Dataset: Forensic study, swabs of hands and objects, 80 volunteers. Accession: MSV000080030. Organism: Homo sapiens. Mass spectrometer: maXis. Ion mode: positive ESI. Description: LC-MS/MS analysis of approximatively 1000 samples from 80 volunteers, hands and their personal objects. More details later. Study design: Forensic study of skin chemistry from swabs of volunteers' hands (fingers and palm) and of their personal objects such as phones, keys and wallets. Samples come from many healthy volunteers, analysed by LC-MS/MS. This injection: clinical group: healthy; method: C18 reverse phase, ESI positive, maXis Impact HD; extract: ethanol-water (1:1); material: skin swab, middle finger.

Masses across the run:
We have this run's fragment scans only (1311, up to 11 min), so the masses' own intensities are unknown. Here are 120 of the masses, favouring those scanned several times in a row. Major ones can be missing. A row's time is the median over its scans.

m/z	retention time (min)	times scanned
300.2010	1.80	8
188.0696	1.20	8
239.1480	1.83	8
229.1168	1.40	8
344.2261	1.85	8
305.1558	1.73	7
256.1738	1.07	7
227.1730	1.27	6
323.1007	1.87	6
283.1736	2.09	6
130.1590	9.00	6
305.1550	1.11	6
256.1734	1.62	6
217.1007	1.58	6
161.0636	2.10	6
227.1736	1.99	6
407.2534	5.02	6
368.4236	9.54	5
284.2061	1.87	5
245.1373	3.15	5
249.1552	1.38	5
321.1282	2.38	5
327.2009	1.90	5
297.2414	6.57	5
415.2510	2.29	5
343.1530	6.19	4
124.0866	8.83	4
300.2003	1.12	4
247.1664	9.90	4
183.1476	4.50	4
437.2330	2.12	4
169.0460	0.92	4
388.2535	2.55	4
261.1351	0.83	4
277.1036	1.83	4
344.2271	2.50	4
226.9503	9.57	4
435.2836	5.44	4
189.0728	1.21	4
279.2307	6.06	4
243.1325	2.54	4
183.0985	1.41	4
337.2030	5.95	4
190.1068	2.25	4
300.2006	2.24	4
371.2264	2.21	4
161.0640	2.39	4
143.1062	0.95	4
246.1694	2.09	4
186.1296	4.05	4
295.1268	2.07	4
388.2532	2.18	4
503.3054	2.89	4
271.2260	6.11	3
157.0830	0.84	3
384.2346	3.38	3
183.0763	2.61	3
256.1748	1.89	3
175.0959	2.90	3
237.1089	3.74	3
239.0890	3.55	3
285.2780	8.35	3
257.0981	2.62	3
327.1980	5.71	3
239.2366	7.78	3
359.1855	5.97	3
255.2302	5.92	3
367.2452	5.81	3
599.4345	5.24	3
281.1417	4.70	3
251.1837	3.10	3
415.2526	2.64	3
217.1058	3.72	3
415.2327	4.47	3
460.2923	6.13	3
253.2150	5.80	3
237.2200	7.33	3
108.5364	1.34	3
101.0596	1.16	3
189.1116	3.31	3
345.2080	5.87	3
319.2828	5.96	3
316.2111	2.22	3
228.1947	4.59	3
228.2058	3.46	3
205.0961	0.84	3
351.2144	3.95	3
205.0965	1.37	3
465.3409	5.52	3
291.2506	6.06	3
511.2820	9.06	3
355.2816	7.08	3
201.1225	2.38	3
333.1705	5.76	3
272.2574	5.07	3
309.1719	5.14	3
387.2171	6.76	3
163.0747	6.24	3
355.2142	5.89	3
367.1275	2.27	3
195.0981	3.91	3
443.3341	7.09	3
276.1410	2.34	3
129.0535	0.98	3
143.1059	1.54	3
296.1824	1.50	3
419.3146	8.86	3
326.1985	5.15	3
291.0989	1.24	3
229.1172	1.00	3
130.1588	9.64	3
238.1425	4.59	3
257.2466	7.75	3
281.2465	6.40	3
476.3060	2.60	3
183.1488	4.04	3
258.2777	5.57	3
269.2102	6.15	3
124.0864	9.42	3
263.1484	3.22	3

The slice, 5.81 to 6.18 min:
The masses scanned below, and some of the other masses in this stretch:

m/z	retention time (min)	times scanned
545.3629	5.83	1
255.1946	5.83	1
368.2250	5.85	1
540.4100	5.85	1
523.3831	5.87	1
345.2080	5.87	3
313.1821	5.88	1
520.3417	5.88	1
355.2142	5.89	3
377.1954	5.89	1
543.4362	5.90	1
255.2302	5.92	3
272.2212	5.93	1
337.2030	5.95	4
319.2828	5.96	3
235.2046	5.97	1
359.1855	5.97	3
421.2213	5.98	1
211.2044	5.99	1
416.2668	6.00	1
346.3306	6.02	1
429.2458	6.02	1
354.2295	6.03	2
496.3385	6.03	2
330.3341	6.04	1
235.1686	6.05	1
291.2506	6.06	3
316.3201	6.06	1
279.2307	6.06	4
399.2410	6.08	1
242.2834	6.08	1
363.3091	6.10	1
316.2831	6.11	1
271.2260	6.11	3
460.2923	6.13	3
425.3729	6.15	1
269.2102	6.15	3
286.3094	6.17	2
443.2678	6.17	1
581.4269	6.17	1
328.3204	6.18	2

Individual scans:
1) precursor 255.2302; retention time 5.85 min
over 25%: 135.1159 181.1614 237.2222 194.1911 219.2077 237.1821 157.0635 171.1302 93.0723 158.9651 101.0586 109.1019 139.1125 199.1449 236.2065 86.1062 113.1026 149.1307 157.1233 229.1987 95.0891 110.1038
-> Tentative composition C16H31O2+. Much of the strong signal is not assigned to this ion.

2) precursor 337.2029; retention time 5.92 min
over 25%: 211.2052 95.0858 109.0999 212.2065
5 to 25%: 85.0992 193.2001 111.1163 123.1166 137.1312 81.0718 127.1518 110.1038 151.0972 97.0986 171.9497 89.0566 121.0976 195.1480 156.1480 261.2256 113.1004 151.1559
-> Tentative composition C16H33O5S+. Another ion of the same compound would help confirm this.
Fragment ions:
  m/z 95.0858 C7H11+
  m/z 109.0999 C8H13+
  m/z 111.1163 C8H15+
  m/z 123.1166 C9H15+
  m/z 137.1312 C10H17+
  m/z 211.2052 C14H27O+

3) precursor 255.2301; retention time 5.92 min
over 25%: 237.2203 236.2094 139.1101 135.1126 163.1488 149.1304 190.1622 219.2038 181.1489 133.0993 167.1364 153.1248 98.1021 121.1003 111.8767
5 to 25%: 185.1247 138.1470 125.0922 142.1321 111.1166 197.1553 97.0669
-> Ion formula C16H31O2+; adduct and structure open. Much of the strong signal is not assigned to this ion.

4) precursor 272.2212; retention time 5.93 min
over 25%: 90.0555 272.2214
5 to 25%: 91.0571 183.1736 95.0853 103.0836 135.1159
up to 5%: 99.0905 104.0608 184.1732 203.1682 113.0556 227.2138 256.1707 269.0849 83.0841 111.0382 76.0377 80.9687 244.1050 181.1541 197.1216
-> C15H30NO3+; most likely C15H29NO3 as [M+H]+. No structure assigned.
Fragment ions:
  m/z 90.0555 C3H8NO2+
  m/z 95.0853 C7H11+
  m/z 135.1159 C10H15+
  m/z 183.1736 C12H23O+ loss of C3H7NO2
  m/z 272.2214 C15H30NO3+ precursor
Structure candidates for C15H29NO3 [M+H]+, most likely first:
  2-(dodecanoylamino)propanoic acid, CCCCCCCCCCCC(=O)NC(C)C(=O)O: 0.09
  N-Dodecanoyl-N-methylglycine, CCCCCCCCCCCC(=O)N(C)CC(=O)O: 0.04
  none of these: 0.87

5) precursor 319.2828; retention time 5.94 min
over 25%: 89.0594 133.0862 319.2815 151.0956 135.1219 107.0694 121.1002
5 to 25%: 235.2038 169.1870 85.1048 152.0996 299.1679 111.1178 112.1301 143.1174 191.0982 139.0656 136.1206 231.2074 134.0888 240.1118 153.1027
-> C18H39O4+; most likely C18H38O4 as [M+H]+. No structure assigned. Much of the strong signal is not assigned to this ion.

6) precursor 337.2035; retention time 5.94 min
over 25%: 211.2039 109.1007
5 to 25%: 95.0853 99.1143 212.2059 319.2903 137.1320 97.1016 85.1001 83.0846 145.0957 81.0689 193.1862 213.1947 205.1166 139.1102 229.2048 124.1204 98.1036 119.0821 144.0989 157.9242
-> Tentative composition C16H33O5S+.
Fragment ions:
  m/z 81.0689 C6H9+
  m/z 83.0846 C6H11+
  m/z 85.1001 C6H13+
  m/z 95.0853 C7H11+
  m/z 97.1016 C7H13+
  m/z 109.1007 C8H13+
  m/z 137.1320 C10H17+
  m/z 139.1102 C9H15O+
  m/z 211.2039 C14H27O+

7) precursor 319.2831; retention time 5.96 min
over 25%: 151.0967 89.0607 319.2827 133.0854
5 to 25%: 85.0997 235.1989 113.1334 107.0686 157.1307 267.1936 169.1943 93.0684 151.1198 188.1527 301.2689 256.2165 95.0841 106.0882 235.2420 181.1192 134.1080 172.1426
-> Tentative composition C18H39O4+. This scan alone may not settle the call.

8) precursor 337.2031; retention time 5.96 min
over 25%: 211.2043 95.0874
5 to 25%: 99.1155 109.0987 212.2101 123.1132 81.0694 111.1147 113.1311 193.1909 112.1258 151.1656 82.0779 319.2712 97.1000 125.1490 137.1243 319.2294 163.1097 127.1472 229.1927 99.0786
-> Tentative composition C16H33O5S+.
Fragment ions:
  m/z 81.0694 C6H9+
  m/z 97.1000 C7H13+
  m/z 99.1155 C7H15+
  m/z 113.1311 C8H17+
  m/z 127.1472 C9H19+
  m/z 211.2043 C14H27O+
Structure candidates for C16H32O5S [M+H]+, most likely first:
  2-hydroxyethylsulfonyl tetradecanoate, CCCCCCCCCCCCCC(=O)OS(=O)(=O)CCO: 0.13
  2-tetradecanoyloxyethanesulfonic acid, CCCCCCCCCCCCCC(=O)OCCS(=O)(=O)O: 0.10
  1-hydroxyethylsulfonyl tetradecanoate, CCCCCCCCCCCCCC(=O)OS(=O)(=O)C(C)O: 0.04
  none of these: 0.73

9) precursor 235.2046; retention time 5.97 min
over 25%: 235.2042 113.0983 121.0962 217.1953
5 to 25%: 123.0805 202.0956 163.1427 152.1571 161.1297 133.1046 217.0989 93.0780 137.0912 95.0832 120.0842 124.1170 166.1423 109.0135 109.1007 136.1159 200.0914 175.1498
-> Ion formula C16H27O+; adduct and structure open. Much of the strong signal is not assigned to this ion.

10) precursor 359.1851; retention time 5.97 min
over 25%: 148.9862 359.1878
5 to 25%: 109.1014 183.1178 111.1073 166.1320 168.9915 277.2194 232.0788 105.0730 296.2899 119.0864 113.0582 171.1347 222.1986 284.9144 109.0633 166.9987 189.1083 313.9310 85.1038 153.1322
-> Fragments with one fitting formula: 109.1014 C8H13+.

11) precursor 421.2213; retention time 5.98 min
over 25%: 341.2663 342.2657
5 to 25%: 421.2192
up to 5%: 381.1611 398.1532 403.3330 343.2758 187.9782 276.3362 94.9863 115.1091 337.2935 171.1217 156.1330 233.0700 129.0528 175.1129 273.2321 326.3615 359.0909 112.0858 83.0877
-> Tentative composition C18H38NaO7S+.
Fragment ions:
  m/z 341.2663 C18H38NaO4+ loss of SO3
  m/z 421.2192 C18H38NaO7S+ precursor
Structure candidates for C18H38O7S [M+Na]+, most likely first:
  2-[2-(2-dodecoxyethoxy)ethoxy]ethyl hydrogen sulfate, CCCCCCCCCCCCOCCOCCOCCOS(=O)(=O)O: 0.38
  none of these: 0.62

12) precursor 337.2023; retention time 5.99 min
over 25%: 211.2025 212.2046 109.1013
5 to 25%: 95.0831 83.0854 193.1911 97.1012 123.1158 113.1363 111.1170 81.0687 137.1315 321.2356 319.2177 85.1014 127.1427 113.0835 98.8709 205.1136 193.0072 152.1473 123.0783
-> Fragments with one fitting formula: 137.1315 C10H17+, 123.1158 C9H15+, 111.1170 C8H15+, 109.1013 C8H13+, 97.1012 C7H13+, 85.1014 C6H13+, 83.0854 C6H11+.

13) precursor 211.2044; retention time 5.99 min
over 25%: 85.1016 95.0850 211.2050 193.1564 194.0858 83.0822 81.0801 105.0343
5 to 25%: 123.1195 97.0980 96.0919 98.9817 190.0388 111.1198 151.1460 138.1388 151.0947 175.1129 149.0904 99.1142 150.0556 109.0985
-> Tentative composition C14H27O+.

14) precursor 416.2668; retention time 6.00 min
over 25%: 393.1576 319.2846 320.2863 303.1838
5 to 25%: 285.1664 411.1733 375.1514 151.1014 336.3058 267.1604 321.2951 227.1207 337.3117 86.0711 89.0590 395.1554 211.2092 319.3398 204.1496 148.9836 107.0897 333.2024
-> Tentative composition C18H42NO7S+. This scan alone may not settle the call. Much of the strong signal is not assigned to this ion.

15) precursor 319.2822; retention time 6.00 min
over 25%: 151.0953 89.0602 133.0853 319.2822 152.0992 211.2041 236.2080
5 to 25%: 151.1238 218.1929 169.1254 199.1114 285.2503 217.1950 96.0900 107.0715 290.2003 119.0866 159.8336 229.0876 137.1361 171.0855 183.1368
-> Tentative composition C18H39O4+. Much of the strong signal is not assigned to this ion.

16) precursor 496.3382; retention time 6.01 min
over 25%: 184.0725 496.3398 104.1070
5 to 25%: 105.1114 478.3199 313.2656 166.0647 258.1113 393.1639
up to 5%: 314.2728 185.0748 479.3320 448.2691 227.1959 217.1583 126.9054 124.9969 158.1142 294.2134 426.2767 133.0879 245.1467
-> Fragments are those of a lysophosphatidylcholine. Mass fits LPC 16:0, C24H50NO7P, as [M+H]+.
Fragment ions:
  m/z 104.1070 C5H14NO+
  m/z 166.0647 C12H8N+
  m/z 184.0725 C5H15NO4P+
  m/z 496.3398 C24H51NO7P+ precursor

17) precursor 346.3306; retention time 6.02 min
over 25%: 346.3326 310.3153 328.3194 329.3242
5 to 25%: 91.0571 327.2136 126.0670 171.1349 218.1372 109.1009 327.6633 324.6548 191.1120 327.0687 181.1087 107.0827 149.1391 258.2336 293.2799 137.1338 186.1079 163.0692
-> Tentative composition C20H44NO3+. Much of the strong signal is not assigned to this ion.

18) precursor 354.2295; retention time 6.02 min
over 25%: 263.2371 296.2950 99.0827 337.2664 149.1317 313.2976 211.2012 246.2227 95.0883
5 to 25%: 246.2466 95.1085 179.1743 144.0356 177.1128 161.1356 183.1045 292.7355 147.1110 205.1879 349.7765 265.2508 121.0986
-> Fragments with one fitting formula: 149.1317 C11H17+.

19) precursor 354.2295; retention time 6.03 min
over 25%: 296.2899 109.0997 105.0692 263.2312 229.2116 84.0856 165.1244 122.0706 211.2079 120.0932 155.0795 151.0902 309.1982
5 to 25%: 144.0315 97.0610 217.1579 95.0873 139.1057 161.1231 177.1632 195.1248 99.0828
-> Fragments with one fitting formula: 105.0692 C8H9+.

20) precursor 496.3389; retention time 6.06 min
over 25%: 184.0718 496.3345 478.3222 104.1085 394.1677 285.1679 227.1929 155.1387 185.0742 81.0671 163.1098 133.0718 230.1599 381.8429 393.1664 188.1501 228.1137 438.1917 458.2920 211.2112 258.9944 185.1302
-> Tentative composition C24H51NO7P+. Much of the strong signal is not assigned to this ion.

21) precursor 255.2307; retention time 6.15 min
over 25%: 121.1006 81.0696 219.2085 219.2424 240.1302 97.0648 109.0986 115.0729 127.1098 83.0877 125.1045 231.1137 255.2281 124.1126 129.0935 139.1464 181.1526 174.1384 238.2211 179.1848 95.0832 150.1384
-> Ion formula C16H31O2+; adduct and structure open. Much of the strong signal is not assigned to this ion.

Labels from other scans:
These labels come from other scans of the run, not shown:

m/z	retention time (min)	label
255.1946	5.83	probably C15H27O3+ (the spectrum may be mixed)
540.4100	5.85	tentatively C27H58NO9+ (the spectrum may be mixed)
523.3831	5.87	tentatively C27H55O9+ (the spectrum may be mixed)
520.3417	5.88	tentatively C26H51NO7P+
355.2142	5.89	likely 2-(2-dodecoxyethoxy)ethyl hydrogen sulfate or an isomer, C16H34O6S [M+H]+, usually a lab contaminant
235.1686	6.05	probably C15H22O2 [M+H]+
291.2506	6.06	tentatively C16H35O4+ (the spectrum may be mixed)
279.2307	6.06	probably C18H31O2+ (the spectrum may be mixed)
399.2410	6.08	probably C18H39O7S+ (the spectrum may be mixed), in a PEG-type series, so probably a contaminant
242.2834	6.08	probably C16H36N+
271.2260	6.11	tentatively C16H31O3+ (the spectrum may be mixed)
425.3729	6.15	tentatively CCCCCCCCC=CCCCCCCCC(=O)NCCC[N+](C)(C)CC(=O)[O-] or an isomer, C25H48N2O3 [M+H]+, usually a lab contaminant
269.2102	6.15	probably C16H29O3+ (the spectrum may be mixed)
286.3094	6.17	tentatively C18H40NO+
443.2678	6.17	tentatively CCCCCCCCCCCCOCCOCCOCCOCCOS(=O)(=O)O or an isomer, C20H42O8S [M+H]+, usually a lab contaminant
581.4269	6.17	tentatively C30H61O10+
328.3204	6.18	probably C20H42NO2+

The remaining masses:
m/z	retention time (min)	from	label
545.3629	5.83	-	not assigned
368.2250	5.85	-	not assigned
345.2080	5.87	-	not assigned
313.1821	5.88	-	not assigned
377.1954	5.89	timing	probably [M+Na]+ of the molecule that gives 355.2142 (likely 2-(2-dodecoxyethoxy)ethyl hydrogen sulfate or an isomer), usually a lab contaminant
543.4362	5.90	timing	probably [2M+H]+ of the molecule that gives 272.2212 (C15H29NO3)
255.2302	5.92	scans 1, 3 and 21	tentatively C16H31O2+ (the spectrum may be mixed)
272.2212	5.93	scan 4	probably C15H29NO3 [M+H]+
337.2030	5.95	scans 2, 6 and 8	tentatively C16H33O5S+
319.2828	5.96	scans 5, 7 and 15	probably C18H38O4 [M+H]+ (the spectrum may be mixed)
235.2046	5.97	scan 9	probably C16H27O+ (the spectrum may be mixed)
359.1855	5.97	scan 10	not assigned
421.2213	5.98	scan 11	tentatively C18H38NaO7S+
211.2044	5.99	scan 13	tentatively C14H27O+
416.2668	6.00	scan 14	tentatively C18H42NO7S+ (the spectrum may be mixed)
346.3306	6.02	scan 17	tentatively C20H44NO3+ (the spectrum may be mixed)
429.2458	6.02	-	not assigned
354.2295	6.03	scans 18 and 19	not assigned
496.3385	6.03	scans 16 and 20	LPC 16:0, C24H50NO7P [M+H]+
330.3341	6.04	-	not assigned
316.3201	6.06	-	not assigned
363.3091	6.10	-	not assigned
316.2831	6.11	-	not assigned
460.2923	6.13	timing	probably [M+NH4]+ of the molecule that gives 443.2678 (tentatively CCCCCCCCCCCCOCCOCCOCCOCCOS(=O)(=O)O or an isomer), usually a lab contaminant

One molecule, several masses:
- At 5.89 min, 2 masses probably come from one molecule, likely 2-(2-dodecoxyethoxy)ethyl hydrogen sulfate or an isomer (C16H34O6S), usually a lab contaminant: 355.2142 [M+H]+ and 377.1954 [M+Na]+.
- At 5.93 min, 2 masses probably come from one molecule, C15H29NO3: 272.2212 [M+H]+ and 543.4362 [2M+H]+.
- At 6.17 min, 2 masses probably come from one molecule, tentatively CCCCCCCCCCCCOCCOCCOCCOCCOS(=O)(=O)O or an isomer (C20H42O8S), usually a lab contaminant: 443.2678 [M+H]+ and 460.2923 [M+NH4]+.